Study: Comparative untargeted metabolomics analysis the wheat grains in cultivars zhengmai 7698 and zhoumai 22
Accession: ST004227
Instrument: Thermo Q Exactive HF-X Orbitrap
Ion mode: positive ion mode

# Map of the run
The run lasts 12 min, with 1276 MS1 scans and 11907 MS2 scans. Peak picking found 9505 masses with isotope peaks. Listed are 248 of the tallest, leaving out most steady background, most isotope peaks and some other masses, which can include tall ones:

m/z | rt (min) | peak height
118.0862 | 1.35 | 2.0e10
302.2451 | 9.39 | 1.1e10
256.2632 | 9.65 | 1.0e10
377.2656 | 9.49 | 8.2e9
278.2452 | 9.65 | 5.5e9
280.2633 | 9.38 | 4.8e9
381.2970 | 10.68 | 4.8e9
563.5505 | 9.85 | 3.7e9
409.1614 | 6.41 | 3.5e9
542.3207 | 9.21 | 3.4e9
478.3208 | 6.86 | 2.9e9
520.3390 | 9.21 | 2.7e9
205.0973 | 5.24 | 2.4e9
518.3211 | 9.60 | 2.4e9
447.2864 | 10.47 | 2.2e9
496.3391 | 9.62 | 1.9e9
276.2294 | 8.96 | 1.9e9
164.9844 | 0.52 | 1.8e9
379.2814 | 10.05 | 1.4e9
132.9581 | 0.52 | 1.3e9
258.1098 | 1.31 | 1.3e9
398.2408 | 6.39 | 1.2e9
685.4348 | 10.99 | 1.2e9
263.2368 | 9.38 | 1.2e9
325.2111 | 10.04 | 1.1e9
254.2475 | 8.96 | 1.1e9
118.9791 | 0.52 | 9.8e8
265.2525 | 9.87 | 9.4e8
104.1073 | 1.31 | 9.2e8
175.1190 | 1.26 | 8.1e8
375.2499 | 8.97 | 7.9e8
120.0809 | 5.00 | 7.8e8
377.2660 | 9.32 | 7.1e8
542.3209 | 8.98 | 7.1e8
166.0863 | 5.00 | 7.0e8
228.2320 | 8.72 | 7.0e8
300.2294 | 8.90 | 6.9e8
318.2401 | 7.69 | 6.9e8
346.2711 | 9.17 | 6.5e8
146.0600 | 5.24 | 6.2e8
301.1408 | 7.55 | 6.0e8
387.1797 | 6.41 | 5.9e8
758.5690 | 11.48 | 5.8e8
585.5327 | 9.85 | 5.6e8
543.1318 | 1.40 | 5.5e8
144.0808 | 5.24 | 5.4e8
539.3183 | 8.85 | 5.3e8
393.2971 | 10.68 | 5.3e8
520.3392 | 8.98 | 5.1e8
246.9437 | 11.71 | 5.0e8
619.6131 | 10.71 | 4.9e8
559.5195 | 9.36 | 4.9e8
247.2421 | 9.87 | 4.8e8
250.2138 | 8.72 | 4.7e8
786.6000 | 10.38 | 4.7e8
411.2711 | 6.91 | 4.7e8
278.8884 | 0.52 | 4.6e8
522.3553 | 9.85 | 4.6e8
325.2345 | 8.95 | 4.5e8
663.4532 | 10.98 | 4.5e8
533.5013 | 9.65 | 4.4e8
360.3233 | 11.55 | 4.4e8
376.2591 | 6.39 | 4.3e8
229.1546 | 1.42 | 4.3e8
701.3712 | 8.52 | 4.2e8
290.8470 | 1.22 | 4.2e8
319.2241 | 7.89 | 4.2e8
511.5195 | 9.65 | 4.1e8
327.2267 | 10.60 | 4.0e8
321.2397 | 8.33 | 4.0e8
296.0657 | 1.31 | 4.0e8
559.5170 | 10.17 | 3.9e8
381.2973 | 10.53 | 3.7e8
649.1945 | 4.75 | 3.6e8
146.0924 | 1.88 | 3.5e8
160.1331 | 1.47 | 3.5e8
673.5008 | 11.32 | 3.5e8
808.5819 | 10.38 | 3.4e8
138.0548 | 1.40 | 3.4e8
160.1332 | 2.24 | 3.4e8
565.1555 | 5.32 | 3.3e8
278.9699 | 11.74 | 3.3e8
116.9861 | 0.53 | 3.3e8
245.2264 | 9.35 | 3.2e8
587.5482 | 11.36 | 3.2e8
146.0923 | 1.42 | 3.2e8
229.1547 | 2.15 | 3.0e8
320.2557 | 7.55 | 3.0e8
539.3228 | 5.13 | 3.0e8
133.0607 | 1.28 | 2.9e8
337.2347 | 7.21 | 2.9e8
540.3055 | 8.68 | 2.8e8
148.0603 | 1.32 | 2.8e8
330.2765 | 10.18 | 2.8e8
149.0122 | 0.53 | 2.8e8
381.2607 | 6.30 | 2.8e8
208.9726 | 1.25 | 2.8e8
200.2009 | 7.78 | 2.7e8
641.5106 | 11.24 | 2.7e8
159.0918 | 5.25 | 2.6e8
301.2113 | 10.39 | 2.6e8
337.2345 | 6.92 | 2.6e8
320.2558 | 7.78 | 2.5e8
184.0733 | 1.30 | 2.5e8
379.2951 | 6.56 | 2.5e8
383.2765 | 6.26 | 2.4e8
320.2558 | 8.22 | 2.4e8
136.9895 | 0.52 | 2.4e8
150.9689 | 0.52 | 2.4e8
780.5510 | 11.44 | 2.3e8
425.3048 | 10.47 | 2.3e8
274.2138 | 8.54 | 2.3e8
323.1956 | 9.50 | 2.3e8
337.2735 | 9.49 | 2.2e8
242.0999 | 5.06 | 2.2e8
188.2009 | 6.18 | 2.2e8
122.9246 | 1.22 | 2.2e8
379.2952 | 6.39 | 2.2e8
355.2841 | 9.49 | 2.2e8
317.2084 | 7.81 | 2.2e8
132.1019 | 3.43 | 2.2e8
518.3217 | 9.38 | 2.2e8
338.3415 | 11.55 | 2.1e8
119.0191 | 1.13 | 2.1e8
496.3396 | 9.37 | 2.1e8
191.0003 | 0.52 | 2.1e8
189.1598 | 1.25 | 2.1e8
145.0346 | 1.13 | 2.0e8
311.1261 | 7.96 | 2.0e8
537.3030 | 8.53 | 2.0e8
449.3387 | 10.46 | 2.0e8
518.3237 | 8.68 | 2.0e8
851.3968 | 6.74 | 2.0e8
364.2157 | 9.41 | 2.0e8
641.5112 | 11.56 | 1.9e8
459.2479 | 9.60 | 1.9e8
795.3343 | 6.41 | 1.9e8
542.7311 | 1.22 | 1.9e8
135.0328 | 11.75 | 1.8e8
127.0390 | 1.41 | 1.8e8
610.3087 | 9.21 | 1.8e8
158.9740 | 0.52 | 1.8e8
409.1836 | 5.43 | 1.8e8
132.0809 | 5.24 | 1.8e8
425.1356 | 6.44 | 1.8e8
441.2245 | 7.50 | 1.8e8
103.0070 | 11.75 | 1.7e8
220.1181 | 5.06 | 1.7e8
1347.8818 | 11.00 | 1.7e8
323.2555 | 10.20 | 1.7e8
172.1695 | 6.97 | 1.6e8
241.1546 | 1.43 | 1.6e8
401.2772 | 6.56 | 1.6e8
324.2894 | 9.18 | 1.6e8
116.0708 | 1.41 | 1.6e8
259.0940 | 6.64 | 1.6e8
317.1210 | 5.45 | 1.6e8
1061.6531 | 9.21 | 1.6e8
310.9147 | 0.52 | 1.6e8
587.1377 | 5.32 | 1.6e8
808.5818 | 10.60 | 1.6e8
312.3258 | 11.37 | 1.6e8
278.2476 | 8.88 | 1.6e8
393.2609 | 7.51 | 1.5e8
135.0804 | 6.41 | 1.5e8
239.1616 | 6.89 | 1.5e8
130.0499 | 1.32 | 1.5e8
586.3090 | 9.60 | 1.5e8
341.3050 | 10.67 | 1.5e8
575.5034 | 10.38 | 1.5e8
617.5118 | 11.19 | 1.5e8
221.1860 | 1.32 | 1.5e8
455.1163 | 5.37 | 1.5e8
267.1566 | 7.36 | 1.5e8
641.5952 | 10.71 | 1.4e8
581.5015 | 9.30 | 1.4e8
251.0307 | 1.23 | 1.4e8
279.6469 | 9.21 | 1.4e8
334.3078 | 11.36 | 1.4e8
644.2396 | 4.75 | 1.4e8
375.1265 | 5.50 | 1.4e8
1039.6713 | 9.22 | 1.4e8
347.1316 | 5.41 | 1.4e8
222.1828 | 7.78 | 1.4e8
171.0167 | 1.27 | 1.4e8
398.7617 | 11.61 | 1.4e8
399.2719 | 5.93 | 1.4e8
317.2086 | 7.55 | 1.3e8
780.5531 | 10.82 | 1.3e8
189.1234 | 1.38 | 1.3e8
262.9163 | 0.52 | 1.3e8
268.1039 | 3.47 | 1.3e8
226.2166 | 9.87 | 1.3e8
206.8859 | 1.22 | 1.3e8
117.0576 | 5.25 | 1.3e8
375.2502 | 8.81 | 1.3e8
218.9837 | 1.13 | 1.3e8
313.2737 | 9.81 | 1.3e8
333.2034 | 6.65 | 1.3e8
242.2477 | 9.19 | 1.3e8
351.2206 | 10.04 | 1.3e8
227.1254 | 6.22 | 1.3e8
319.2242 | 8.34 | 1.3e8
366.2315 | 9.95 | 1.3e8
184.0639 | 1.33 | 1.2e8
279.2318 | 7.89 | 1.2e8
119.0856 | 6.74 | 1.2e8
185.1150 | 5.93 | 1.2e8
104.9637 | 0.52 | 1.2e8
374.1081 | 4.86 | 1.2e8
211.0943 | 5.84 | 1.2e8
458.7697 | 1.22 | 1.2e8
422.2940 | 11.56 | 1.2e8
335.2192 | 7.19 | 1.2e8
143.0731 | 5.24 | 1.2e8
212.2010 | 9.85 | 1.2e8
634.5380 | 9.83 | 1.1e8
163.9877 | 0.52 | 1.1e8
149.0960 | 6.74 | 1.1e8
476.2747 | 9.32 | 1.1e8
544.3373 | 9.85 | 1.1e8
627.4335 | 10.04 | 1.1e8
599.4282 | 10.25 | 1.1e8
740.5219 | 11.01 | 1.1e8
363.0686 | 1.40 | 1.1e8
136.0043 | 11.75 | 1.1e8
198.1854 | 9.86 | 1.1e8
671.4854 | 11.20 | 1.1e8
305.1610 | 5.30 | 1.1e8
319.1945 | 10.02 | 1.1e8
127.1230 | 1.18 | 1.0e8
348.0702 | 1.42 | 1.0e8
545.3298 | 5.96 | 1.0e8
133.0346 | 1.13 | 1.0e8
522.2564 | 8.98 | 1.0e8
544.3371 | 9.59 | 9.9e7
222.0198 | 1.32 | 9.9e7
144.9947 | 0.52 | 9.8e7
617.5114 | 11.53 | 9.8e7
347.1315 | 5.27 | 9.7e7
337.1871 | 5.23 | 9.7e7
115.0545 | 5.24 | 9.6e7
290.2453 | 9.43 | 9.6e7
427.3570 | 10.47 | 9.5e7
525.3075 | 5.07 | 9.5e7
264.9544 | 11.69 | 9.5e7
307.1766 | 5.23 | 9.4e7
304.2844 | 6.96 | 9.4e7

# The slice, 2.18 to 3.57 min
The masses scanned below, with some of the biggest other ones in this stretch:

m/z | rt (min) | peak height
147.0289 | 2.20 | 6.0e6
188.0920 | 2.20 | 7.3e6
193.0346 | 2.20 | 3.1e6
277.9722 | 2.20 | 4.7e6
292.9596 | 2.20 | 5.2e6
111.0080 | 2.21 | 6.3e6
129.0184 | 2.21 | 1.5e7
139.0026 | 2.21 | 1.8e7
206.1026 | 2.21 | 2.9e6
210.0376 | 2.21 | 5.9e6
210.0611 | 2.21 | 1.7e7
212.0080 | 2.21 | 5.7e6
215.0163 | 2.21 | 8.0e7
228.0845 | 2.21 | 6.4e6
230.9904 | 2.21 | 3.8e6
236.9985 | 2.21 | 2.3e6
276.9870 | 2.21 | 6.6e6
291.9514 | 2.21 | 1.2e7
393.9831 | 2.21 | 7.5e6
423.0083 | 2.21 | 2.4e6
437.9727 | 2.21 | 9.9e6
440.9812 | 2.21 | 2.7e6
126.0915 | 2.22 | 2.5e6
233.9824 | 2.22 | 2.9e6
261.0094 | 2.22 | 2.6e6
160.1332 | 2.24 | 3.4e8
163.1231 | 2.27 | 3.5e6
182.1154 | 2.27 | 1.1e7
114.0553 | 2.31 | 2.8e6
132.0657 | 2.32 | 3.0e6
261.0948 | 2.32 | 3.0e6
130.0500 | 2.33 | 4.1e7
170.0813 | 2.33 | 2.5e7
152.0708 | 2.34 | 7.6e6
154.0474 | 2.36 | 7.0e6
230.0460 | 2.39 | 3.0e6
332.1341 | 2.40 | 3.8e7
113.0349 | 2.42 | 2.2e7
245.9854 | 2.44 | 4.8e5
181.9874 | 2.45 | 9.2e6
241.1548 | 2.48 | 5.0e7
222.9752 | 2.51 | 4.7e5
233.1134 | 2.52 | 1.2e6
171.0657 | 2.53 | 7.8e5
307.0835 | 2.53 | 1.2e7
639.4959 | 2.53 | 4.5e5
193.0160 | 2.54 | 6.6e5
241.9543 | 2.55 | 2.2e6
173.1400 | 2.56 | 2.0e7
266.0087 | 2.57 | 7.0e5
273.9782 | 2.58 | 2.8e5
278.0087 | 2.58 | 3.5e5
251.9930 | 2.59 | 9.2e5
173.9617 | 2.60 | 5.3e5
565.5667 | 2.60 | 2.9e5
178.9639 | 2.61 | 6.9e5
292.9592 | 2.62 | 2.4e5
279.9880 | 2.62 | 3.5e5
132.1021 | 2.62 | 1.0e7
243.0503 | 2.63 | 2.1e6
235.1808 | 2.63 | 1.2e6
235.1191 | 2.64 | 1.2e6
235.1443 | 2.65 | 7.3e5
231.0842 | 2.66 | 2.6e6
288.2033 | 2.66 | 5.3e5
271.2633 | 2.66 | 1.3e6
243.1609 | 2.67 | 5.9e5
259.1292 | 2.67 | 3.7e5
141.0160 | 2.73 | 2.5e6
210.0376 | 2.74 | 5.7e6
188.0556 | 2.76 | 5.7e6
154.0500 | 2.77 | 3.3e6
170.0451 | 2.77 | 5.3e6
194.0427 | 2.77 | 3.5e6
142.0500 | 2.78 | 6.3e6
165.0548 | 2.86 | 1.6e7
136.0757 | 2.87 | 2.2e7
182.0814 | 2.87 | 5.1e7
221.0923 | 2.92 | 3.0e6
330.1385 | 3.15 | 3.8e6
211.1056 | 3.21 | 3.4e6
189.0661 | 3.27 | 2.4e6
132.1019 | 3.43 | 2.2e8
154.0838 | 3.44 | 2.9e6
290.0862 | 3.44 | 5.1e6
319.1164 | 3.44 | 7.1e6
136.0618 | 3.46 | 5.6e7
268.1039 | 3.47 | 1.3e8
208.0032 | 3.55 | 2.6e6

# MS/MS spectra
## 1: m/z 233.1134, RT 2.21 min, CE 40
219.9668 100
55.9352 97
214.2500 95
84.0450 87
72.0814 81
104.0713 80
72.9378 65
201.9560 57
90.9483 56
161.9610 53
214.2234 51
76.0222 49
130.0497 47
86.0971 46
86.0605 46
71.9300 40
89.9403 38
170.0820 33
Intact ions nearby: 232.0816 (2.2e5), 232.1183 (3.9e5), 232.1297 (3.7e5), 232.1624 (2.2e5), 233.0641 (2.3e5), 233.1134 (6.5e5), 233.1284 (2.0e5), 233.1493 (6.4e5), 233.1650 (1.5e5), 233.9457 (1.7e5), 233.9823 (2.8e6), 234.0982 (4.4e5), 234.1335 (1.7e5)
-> Ion formula probably C9H17N2O5+. A better scan would help confirm this. Some main peaks are unassigned, so the spectrum may be mixed. The spectrum may be mixed.

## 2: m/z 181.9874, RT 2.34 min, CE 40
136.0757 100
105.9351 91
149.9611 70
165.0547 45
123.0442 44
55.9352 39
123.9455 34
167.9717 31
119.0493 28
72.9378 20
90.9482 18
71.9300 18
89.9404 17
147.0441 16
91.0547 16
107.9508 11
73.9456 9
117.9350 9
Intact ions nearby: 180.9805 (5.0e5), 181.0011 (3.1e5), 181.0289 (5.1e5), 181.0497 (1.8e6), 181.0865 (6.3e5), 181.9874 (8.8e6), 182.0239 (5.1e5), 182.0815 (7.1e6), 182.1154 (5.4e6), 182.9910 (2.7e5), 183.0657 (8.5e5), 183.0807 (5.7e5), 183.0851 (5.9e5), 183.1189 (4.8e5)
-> Reads as inorganic or metal-containing ion. Estimated probability 0.80. The spectrum may be mixed.

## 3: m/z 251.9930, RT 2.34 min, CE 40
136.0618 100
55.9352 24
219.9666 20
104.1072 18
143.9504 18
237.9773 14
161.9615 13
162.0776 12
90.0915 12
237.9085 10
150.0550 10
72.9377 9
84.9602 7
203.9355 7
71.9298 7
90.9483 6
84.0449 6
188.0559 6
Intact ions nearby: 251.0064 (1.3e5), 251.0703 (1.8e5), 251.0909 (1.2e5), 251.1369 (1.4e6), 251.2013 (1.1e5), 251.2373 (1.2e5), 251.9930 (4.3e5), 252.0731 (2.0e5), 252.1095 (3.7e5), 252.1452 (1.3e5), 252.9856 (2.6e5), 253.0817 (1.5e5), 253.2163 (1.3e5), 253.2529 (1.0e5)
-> Reads as inorganic or metal-containing ion. Estimated probability 0.80. The spectrum may be mixed.

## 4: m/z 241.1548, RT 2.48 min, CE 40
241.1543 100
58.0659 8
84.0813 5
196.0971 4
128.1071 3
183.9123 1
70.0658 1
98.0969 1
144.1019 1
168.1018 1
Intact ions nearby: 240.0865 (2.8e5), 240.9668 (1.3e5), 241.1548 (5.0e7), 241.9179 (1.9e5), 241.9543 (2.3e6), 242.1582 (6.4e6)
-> Ion formula C12H21N2O3+; adduct and structure open. Estimated probability 1.00. Class: Carboxylic acids and derivatives.
Peak formulas, by exact mass: 58.0659 C3H8N+; 70.0658 C4H8N+; 84.0813 C5H10N+; 98.0969 C6H12N+; 128.1071 C7H14NO+; 144.1019 C7H14NO2+ loss of C5H7NO; 168.1018 C9H14NO2+ loss of C3H7NO; 196.0971 C10H14NO3+ loss of C2H7N; 241.1543 C12H21N2O3+ precursor

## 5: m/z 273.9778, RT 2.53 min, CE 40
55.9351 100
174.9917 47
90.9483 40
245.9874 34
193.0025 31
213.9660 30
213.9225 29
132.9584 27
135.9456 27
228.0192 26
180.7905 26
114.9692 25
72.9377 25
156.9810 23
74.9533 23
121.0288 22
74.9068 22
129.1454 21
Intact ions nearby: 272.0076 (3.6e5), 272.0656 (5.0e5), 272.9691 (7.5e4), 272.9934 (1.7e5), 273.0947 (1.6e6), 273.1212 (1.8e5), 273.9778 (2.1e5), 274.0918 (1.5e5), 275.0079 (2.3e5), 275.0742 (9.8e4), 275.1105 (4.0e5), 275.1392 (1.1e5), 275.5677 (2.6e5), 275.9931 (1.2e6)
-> Reads as inorganic or metal-containing ion. Estimated probability 0.65.

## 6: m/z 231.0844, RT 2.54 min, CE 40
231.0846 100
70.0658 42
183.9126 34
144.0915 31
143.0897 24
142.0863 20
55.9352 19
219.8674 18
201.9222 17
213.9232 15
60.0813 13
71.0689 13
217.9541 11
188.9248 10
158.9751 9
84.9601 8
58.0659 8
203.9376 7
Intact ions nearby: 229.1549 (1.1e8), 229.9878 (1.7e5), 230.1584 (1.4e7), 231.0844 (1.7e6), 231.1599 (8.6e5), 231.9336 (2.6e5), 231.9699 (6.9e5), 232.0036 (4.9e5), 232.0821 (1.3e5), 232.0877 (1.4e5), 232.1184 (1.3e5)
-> Low-mass fragments fit 70.0658 C4H8N+, 60.0813 C3H10N+, 58.0659 C3H8N+. Commonly read as 70.0658 (proline immonium), though other structures fit. No formula scored well. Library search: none.

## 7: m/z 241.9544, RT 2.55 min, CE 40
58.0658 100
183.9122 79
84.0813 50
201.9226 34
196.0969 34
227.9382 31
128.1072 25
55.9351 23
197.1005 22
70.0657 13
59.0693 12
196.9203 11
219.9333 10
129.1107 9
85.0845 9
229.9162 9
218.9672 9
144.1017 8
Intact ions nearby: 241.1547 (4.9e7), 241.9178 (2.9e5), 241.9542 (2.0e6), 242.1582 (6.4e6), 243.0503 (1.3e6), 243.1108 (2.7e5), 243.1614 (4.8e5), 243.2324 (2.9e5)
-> Reads as iron adduct ion (FeC4H10O6S+). Estimated probability 0.90. The spectrum may be mixed.

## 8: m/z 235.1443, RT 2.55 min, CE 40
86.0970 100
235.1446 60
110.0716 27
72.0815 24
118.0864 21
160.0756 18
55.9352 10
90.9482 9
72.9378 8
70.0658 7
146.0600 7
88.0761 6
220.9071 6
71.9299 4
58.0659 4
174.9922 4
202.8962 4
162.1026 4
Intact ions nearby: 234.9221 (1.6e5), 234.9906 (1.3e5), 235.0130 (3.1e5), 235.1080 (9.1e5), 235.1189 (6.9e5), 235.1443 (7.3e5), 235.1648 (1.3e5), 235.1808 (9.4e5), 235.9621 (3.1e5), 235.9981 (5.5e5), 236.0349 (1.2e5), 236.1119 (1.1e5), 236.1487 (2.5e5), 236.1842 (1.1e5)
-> Low-mass fragments fit 88.0761 C4H10NO+, 86.0970 C5H12N+, 72.0815 C4H10N+, 70.0658 C4H8N+. Commonly read as 86.0970 (leucine or isoleucine immonium), though other structures fit. No formula scored well. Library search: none. The spectrum may be mixed.

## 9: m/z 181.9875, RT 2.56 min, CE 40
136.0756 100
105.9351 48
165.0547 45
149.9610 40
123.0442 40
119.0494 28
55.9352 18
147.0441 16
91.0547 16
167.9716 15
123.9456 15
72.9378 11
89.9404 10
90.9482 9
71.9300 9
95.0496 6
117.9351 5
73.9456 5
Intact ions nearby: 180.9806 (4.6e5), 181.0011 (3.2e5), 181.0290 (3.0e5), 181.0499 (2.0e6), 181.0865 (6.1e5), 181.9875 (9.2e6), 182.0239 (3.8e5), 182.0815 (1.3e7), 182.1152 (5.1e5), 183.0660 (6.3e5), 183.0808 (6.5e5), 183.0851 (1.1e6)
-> Reads as inorganic or metal-containing ion. Estimated probability 0.80. The spectrum may be mixed.

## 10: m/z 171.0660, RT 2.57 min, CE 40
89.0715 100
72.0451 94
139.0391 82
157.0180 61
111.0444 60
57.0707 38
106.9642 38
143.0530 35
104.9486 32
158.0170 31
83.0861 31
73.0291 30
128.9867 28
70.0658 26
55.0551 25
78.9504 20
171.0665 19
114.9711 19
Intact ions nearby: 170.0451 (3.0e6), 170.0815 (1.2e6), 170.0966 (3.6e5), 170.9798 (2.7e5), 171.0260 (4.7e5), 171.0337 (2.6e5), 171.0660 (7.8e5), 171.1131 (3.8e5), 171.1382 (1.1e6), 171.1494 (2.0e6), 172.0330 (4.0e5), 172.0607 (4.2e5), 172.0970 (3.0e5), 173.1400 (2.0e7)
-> Mass differences fit CH4O to 139.0391, C2H4O2 to 111.0444. Low-mass fragments fit 111.0444 C6H7O2+, 89.0715 C3H9N2O+, 83.0861 C6H11+, 73.0291 C3H5O2+, 57.0707 C4H9+, 55.0551 C4H7+. No formula scored well. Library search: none. The spectrum may be mixed.

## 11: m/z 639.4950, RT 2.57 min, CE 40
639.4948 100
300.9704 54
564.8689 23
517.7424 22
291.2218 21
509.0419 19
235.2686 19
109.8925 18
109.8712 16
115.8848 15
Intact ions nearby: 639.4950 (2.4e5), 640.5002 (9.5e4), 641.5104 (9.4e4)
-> Ion formula probably C39H68NaO5+. Another ion of the same compound would help confirm this. Some main peaks are unassigned, so the spectrum may be mixed.

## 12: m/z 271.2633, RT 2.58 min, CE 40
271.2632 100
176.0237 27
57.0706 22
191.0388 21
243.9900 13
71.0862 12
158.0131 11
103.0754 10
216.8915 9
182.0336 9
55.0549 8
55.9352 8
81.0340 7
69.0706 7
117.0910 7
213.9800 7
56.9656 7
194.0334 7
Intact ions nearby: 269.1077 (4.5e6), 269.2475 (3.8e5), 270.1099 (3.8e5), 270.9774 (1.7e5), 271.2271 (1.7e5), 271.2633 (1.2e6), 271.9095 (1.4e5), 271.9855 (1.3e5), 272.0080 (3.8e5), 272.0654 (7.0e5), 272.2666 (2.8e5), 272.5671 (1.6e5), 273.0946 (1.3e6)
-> Likely formula C17H34O2 ([M+H]+, ion C17H35O2+).

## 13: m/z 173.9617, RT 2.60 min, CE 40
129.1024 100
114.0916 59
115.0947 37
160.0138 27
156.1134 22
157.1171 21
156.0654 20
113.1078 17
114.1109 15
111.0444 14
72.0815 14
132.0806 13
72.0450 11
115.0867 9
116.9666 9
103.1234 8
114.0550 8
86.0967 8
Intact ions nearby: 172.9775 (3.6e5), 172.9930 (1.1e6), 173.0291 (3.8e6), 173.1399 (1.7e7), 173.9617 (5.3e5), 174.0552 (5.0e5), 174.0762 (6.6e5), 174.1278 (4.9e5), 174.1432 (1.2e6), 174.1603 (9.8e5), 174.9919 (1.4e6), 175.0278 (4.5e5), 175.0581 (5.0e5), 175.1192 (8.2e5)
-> No formula scored well. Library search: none. The spectrum may be mixed.

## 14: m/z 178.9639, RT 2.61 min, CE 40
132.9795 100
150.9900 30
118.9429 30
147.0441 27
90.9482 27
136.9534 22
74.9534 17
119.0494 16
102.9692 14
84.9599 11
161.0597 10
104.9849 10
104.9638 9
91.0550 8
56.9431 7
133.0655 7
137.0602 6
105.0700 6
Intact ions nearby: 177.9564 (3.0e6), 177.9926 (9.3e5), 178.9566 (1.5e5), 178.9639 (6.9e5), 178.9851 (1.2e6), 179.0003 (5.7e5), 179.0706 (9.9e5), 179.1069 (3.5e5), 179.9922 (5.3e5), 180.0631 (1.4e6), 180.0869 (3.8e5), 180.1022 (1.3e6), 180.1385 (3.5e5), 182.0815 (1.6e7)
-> Reads as inorganic or metal-containing ion. Estimated probability 0.80. The spectrum may be mixed.

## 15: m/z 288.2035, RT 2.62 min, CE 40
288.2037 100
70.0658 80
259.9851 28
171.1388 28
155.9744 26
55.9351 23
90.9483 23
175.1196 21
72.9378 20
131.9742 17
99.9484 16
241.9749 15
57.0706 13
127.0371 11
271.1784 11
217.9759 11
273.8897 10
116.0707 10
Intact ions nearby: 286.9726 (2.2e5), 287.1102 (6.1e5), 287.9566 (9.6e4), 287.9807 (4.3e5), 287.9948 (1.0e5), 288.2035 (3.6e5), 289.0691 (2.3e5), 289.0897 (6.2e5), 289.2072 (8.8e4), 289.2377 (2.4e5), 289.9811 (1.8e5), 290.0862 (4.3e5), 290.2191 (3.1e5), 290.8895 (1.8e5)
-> Low-mass fragments fit 70.0658 C4H8N+, 57.0706 C4H9+. Commonly read as 70.0658 (proline immonium), though other structures fit. No formula scored well. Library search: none. The spectrum may be mixed.

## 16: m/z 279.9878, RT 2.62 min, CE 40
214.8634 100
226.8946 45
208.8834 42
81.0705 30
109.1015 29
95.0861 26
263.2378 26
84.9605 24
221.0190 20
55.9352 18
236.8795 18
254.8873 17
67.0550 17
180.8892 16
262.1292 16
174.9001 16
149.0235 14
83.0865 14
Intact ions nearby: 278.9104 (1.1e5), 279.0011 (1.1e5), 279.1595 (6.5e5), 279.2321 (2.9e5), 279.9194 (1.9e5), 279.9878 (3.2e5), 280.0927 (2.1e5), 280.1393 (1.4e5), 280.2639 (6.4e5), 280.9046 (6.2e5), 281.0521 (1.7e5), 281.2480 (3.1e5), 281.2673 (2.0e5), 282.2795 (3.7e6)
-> Low-mass fragments fit 67.0550 C5H7+. No formula scored well. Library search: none. The spectrum may be mixed.

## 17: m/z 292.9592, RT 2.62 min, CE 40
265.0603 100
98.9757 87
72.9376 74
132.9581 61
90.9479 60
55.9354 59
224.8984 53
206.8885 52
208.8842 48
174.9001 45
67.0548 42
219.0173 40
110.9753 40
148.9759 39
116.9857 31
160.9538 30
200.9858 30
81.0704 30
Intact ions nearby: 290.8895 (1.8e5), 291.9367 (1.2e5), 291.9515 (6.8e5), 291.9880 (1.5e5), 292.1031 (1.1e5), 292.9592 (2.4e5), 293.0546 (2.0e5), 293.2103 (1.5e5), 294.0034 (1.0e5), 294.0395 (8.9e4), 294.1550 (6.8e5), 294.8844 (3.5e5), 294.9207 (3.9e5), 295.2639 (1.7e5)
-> Reads as inorganic or metal-containing ion. Estimated probability 0.65. The spectrum may be mixed.

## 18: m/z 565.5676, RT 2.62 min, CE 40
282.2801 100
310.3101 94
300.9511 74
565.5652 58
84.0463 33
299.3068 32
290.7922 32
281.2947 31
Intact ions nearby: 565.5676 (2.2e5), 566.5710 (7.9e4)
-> Ion formula probably C36H73N2O2+. Estimated probability 0.69.
Peak formulas, by exact mass: 281.2947 C18H37N2+; 282.2801 C18H36NO+; 299.3068 C18H39N2O+; 310.3101 C20H40NO+; 565.5652 C36H73N2O2+ precursor
Possible structures for C36H72N2O2 [M+H]+ (probability): 12% N-[2-(hexadecanoylamino)ethyl]octadecanamide, CCCCCCCCCCCCCCCCCC(=O)NCCNC(=O)CCCCCCCCCCCCCCC; 3% CCCCCCCCCCCCCCCC(=O)NCCN(CC)C(=O)CCCCCCCCCCCCCCC (in silico); 85% not listed

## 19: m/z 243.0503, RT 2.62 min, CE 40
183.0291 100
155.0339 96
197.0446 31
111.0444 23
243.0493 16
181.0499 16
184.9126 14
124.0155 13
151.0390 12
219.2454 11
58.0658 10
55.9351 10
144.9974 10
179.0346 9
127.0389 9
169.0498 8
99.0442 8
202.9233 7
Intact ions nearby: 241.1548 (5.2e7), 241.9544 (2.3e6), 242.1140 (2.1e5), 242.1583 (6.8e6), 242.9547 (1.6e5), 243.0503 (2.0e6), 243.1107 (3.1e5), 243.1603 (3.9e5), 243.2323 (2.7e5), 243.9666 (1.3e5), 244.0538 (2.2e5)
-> Ion formula C10H11O7+; adduct and structure open. Estimated probability 0.95.
Peak formulas, by exact mass: 99.0442 C5H7O2+; 111.0444 C6H7O2+; 124.0155 C6H4O3+•; 127.0389 C6H7O3+; 151.0390 C8H7O3+ loss of C2H4O4; 155.0339 C7H7O4+ loss of C3H4O3; 169.0498 C8H9O4+ loss of C2H2O3; 179.0346 C9H7O4+ loss of CH2O2 + H2O; 181.0499 C9H9O4+ loss of CH2O3; 183.0291 C8H7O5+ loss of C2H4O2; 197.0446 C9H9O5+ loss of CH2O2; 243.0493 C10H11O7+ precursor

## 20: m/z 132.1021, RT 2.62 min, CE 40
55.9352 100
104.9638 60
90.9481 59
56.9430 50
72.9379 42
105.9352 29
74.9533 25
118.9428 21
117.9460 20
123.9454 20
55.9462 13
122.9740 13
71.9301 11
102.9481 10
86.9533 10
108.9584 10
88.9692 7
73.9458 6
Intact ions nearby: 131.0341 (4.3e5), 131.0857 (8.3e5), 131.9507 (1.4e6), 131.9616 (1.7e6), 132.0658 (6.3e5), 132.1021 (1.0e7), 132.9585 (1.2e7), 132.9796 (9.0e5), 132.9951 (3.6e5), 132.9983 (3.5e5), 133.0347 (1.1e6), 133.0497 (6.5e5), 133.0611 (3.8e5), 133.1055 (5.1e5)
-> Reads as inorganic or metal-containing ion. Estimated probability 0.80.

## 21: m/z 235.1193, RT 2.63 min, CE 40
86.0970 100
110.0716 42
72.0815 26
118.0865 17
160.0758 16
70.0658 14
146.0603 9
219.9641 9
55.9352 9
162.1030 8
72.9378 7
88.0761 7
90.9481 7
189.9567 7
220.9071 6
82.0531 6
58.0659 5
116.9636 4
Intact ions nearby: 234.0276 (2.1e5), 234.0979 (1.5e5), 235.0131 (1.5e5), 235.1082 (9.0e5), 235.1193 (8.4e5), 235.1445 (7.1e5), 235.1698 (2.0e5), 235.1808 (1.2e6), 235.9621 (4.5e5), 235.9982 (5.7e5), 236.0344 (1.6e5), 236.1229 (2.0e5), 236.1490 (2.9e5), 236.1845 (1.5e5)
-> Low-mass fragments fit 162.1030 C9H12N3+, 118.0865 C5H12NO2+, 110.0716 C5H8N3+, 88.0761 C4H10NO+, 86.0970 C5H12N+, 72.0815 C4H10N+, 70.0658 C4H8N+, 58.0659 C3H8N+. Commonly read as 110.0716 (histidine immonium), 86.0970 (leucine or isoleucine immonium), though other structures fit. Formula candidates: C11H15N4O2+, score 0.42. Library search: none. The spectrum may be mixed.

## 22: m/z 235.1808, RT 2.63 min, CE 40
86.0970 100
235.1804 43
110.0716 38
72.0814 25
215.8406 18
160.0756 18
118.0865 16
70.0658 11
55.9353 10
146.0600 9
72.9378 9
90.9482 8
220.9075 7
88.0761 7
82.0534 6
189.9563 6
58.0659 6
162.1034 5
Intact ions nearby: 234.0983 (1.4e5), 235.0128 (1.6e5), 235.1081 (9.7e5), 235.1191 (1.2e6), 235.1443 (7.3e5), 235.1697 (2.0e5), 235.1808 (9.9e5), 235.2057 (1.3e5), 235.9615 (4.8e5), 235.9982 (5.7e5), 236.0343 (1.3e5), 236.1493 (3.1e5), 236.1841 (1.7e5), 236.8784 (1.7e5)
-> Likely formula C14H22N2O ([M+H]+, ion C14H23N2O+). Estimated probability 0.89. Class: Benzene and substituted derivatives. The spectrum may be mixed.
Peak formulas, by exact mass: 58.0659 C3H8N+; 70.0658 C4H8N+; 72.0814 C4H10N+; 86.0970 C5H12N+; 88.0761 C4H10NO+; 235.1804 C14H23N2O+ precursor

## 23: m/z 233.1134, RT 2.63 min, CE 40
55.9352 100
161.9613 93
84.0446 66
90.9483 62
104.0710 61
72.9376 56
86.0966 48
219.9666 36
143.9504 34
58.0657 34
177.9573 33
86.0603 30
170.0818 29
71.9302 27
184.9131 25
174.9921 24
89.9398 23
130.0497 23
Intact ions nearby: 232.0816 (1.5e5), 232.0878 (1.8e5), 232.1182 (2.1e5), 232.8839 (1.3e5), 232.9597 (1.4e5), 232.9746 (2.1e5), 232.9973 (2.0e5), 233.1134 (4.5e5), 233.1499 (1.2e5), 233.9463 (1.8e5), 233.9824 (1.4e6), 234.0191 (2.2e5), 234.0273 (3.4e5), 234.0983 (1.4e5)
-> Likely formula C9H16N2O5 ([M+H]+, ion C9H17N2O5+). Some main peaks are unassigned, so the spectrum may be mixed. The spectrum may be mixed.

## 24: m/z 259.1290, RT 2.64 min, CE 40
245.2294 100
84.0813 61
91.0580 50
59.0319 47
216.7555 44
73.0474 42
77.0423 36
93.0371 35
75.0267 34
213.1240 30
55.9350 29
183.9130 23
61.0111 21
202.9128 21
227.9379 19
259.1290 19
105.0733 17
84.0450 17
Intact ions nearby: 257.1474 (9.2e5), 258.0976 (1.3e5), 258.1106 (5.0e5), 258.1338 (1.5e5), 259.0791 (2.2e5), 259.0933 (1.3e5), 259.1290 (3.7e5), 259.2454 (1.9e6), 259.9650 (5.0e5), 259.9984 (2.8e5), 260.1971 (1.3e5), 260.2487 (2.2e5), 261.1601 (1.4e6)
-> Mass differences fit CH2O2 to 213.1240. Low-mass fragments fit 84.0813 C5H10N+, 84.0450 C4H6NO+. Commonly read as 84.0813 (lysine or pipecolate immonium), 84.0450 (glutamate or glutamine fragment), though other structures fit. No formula scored well. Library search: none. The spectrum may be mixed.

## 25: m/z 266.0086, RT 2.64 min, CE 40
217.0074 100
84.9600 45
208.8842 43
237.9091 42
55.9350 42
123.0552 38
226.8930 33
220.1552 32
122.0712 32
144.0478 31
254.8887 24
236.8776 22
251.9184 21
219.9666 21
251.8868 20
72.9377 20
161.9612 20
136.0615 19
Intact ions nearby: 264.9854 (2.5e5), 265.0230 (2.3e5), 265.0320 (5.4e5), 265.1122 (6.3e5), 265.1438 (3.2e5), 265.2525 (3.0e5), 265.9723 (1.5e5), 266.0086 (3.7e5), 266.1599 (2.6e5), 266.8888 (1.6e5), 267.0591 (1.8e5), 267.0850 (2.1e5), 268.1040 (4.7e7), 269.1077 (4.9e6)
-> Reads as inorganic or metal-containing ion. Estimated probability 0.80. The spectrum may be mixed.

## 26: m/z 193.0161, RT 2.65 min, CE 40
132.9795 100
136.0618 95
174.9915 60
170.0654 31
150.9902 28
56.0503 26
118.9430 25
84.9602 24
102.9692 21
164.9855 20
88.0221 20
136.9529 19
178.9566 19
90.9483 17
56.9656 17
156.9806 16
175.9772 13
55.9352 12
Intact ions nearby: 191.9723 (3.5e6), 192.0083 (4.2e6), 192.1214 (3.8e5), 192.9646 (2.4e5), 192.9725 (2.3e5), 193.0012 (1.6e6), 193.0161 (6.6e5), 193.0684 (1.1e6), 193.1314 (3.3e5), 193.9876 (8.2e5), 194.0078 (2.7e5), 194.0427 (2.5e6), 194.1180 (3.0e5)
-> Reads as inorganic or metal-containing ion. Estimated probability 0.80. The spectrum may be mixed.

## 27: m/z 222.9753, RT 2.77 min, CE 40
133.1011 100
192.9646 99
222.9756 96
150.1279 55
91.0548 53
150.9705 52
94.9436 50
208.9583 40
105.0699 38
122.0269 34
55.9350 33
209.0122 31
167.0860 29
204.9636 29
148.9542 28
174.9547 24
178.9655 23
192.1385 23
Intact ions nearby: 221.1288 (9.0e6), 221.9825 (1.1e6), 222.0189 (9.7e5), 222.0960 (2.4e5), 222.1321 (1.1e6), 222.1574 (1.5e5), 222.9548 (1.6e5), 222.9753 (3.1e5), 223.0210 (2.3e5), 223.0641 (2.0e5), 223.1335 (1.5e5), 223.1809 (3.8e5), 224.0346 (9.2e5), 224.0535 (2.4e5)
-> Mass differences fit CH2O to 192.9646. No formula scored well. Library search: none. The spectrum may be mixed.

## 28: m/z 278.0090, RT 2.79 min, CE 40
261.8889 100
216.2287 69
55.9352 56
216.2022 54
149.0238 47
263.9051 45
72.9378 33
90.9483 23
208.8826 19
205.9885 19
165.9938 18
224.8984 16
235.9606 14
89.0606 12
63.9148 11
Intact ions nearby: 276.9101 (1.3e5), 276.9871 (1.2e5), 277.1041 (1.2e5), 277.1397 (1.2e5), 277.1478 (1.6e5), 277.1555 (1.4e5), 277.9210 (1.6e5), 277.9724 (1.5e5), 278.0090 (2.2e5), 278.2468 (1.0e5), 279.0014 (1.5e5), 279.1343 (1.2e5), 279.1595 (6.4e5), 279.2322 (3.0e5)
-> Reads as inorganic or metal-containing ion. Estimated probability 0.65. The spectrum may be mixed.

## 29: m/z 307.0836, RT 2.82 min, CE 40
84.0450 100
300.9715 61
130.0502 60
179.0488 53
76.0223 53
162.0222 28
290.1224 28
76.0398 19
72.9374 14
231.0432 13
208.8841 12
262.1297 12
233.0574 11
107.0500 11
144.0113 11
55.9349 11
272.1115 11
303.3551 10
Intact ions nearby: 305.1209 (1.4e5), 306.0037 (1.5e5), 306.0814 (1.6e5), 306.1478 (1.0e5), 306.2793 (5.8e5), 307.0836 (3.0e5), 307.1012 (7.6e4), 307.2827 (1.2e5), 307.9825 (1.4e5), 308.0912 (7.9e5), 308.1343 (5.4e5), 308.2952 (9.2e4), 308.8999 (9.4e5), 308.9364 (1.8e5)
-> Low-mass fragments fit 107.0500 C7H7O+, 84.0450 C4H6NO+, 76.0398 C2H6NO2+. Commonly read as 84.0450 (glutamate or glutamine fragment), though other structures fit. No formula scored well. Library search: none.

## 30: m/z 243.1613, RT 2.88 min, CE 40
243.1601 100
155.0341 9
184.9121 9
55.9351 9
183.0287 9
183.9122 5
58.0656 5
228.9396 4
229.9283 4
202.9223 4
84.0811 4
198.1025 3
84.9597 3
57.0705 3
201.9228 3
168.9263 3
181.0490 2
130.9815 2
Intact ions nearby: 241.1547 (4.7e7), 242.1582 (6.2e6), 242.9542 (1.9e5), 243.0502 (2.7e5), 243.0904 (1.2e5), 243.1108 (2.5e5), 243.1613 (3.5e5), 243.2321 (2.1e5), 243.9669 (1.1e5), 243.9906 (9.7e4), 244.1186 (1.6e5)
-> Ion formula probably C12H21N2O3+. The selected precursor is its M+2 isotope peak. The spectrum may be mixed.

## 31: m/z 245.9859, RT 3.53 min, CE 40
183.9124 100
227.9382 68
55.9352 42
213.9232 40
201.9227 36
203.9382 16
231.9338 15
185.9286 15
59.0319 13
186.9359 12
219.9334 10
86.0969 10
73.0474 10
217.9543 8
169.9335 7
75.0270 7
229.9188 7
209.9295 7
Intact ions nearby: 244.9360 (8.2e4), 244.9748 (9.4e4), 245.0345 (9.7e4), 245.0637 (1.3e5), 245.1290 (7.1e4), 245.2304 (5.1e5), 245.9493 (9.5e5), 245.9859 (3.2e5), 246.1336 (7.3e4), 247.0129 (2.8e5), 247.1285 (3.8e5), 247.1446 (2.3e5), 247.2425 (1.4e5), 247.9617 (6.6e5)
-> Reads as inorganic or metal-containing ion. Estimated probability 0.80. The spectrum may be mixed.

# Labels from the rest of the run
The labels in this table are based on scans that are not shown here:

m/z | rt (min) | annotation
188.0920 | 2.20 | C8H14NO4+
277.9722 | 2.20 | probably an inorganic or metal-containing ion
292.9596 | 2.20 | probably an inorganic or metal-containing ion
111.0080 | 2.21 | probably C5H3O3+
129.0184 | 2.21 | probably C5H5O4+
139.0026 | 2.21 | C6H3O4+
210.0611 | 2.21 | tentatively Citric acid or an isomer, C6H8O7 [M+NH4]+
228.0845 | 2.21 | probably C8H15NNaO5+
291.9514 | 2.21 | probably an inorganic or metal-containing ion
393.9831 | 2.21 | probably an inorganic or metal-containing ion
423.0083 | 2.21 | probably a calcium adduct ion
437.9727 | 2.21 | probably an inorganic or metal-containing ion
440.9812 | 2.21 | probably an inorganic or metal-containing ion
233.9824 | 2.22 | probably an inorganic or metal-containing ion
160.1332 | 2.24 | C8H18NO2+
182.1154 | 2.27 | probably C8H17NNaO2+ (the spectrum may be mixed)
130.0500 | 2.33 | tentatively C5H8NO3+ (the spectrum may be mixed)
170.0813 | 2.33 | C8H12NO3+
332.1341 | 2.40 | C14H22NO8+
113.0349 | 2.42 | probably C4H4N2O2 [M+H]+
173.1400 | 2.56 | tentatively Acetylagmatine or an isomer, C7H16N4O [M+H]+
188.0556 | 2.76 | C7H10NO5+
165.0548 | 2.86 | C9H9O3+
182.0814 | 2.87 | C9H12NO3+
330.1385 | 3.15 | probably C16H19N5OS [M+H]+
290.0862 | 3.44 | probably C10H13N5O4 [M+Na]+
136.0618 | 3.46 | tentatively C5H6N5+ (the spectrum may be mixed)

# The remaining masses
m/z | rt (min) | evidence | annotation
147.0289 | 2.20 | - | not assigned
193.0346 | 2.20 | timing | probably [M+H]+ of the molecule that gives 210.0611 (tentatively Citric acid or an isomer)
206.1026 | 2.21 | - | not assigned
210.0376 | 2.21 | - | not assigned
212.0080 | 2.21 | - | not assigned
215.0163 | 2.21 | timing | probably [M+Na]+ of the molecule that gives 210.0611 (tentatively Citric acid or an isomer)
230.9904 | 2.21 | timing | probably [M+K]+ of the molecule that gives 210.0611 (tentatively Citric acid or an isomer)
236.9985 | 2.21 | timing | probably [M+2Na-H]+ of the molecule that gives 210.0611 (tentatively Citric acid or an isomer)
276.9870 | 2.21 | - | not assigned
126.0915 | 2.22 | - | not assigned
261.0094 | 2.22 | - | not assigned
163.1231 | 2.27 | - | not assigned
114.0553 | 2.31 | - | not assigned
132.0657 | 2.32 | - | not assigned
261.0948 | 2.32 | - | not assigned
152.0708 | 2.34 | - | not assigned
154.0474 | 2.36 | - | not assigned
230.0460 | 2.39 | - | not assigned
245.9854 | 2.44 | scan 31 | probably an inorganic or metal-containing ion
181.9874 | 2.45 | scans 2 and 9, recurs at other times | probably an inorganic or metal-containing ion (perhaps background, or a peak's tail)
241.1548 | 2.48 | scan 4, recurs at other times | C12H21N2O3+ (perhaps background, or a peak's tail)
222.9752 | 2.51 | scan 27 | not assigned
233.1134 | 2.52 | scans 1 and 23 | probably C9H16N2O5 [M+H]+ (the spectrum may be mixed)
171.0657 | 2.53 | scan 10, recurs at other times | not assigned (perhaps background, or a peak's tail)
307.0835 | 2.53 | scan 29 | not assigned
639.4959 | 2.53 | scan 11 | tentatively C39H68NaO5+ (the spectrum may be mixed)
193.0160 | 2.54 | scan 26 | probably an inorganic or metal-containing ion
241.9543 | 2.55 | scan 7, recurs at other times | probably an iron adduct ion (perhaps background, or a peak's tail)
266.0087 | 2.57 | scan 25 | probably an inorganic or metal-containing ion
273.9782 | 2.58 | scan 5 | probably an inorganic or metal-containing ion
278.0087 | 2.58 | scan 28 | probably an inorganic or metal-containing ion
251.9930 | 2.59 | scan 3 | probably an inorganic or metal-containing ion
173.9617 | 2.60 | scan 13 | not assigned
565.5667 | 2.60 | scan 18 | tentatively C36H73N2O2+
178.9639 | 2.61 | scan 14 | probably an inorganic or metal-containing ion
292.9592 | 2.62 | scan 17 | probably an inorganic or metal-containing ion
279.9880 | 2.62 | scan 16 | not assigned
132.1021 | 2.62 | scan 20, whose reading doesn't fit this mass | not assigned
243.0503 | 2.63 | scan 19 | C10H11O7+
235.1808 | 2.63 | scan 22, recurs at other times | probably C14H22N2O [M+H]+ (the spectrum may be mixed) (perhaps background, or a peak's tail)
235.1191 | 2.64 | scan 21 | not assigned
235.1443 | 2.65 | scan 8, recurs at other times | not assigned (perhaps background, or a peak's tail)
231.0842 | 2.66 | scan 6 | not assigned
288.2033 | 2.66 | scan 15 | not assigned
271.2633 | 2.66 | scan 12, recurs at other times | probably C17H34O2 [M+H]+ (perhaps background, or a peak's tail)
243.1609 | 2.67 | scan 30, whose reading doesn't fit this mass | not assigned
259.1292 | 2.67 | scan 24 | not assigned
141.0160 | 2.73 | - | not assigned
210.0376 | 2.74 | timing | probably [M+Na]+ of the molecule that gives 188.0556 (C7H9NO5)
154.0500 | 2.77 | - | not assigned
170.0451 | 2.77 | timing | probably [M+H-H2O]+ of the molecule that gives 188.0556 (C7H9NO5)
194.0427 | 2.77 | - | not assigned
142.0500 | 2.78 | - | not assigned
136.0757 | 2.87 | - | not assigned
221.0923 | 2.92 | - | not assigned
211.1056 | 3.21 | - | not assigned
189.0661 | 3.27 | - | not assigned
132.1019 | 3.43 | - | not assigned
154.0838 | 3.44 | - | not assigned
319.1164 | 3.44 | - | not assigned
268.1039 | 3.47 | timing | probably [M+H]+ of the molecule that gives 290.0862 (C10H13N5O4)
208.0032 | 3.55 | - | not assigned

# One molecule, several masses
- At 2.21 min, 5 masses probably come from one molecule, tentatively Citric acid or an isomer (C6H8O7): 210.0611 [M+NH4]+, 193.0346 [M+H]+, 215.0163 [M+Na]+, 230.9904 [M+K]+ and 236.9985 [M+2Na-H]+.
- At 2.76 min, 3 masses probably come from one molecule, C7H9NO5: 188.0556 [M+H]+, 210.0376 [M+Na]+ and 170.0451 [M+H-H2O]+.
- At 3.44 min, 2 masses probably come from one molecule, C10H13N5O4: 290.0862 [M+Na]+ and 268.1039 [M+H]+.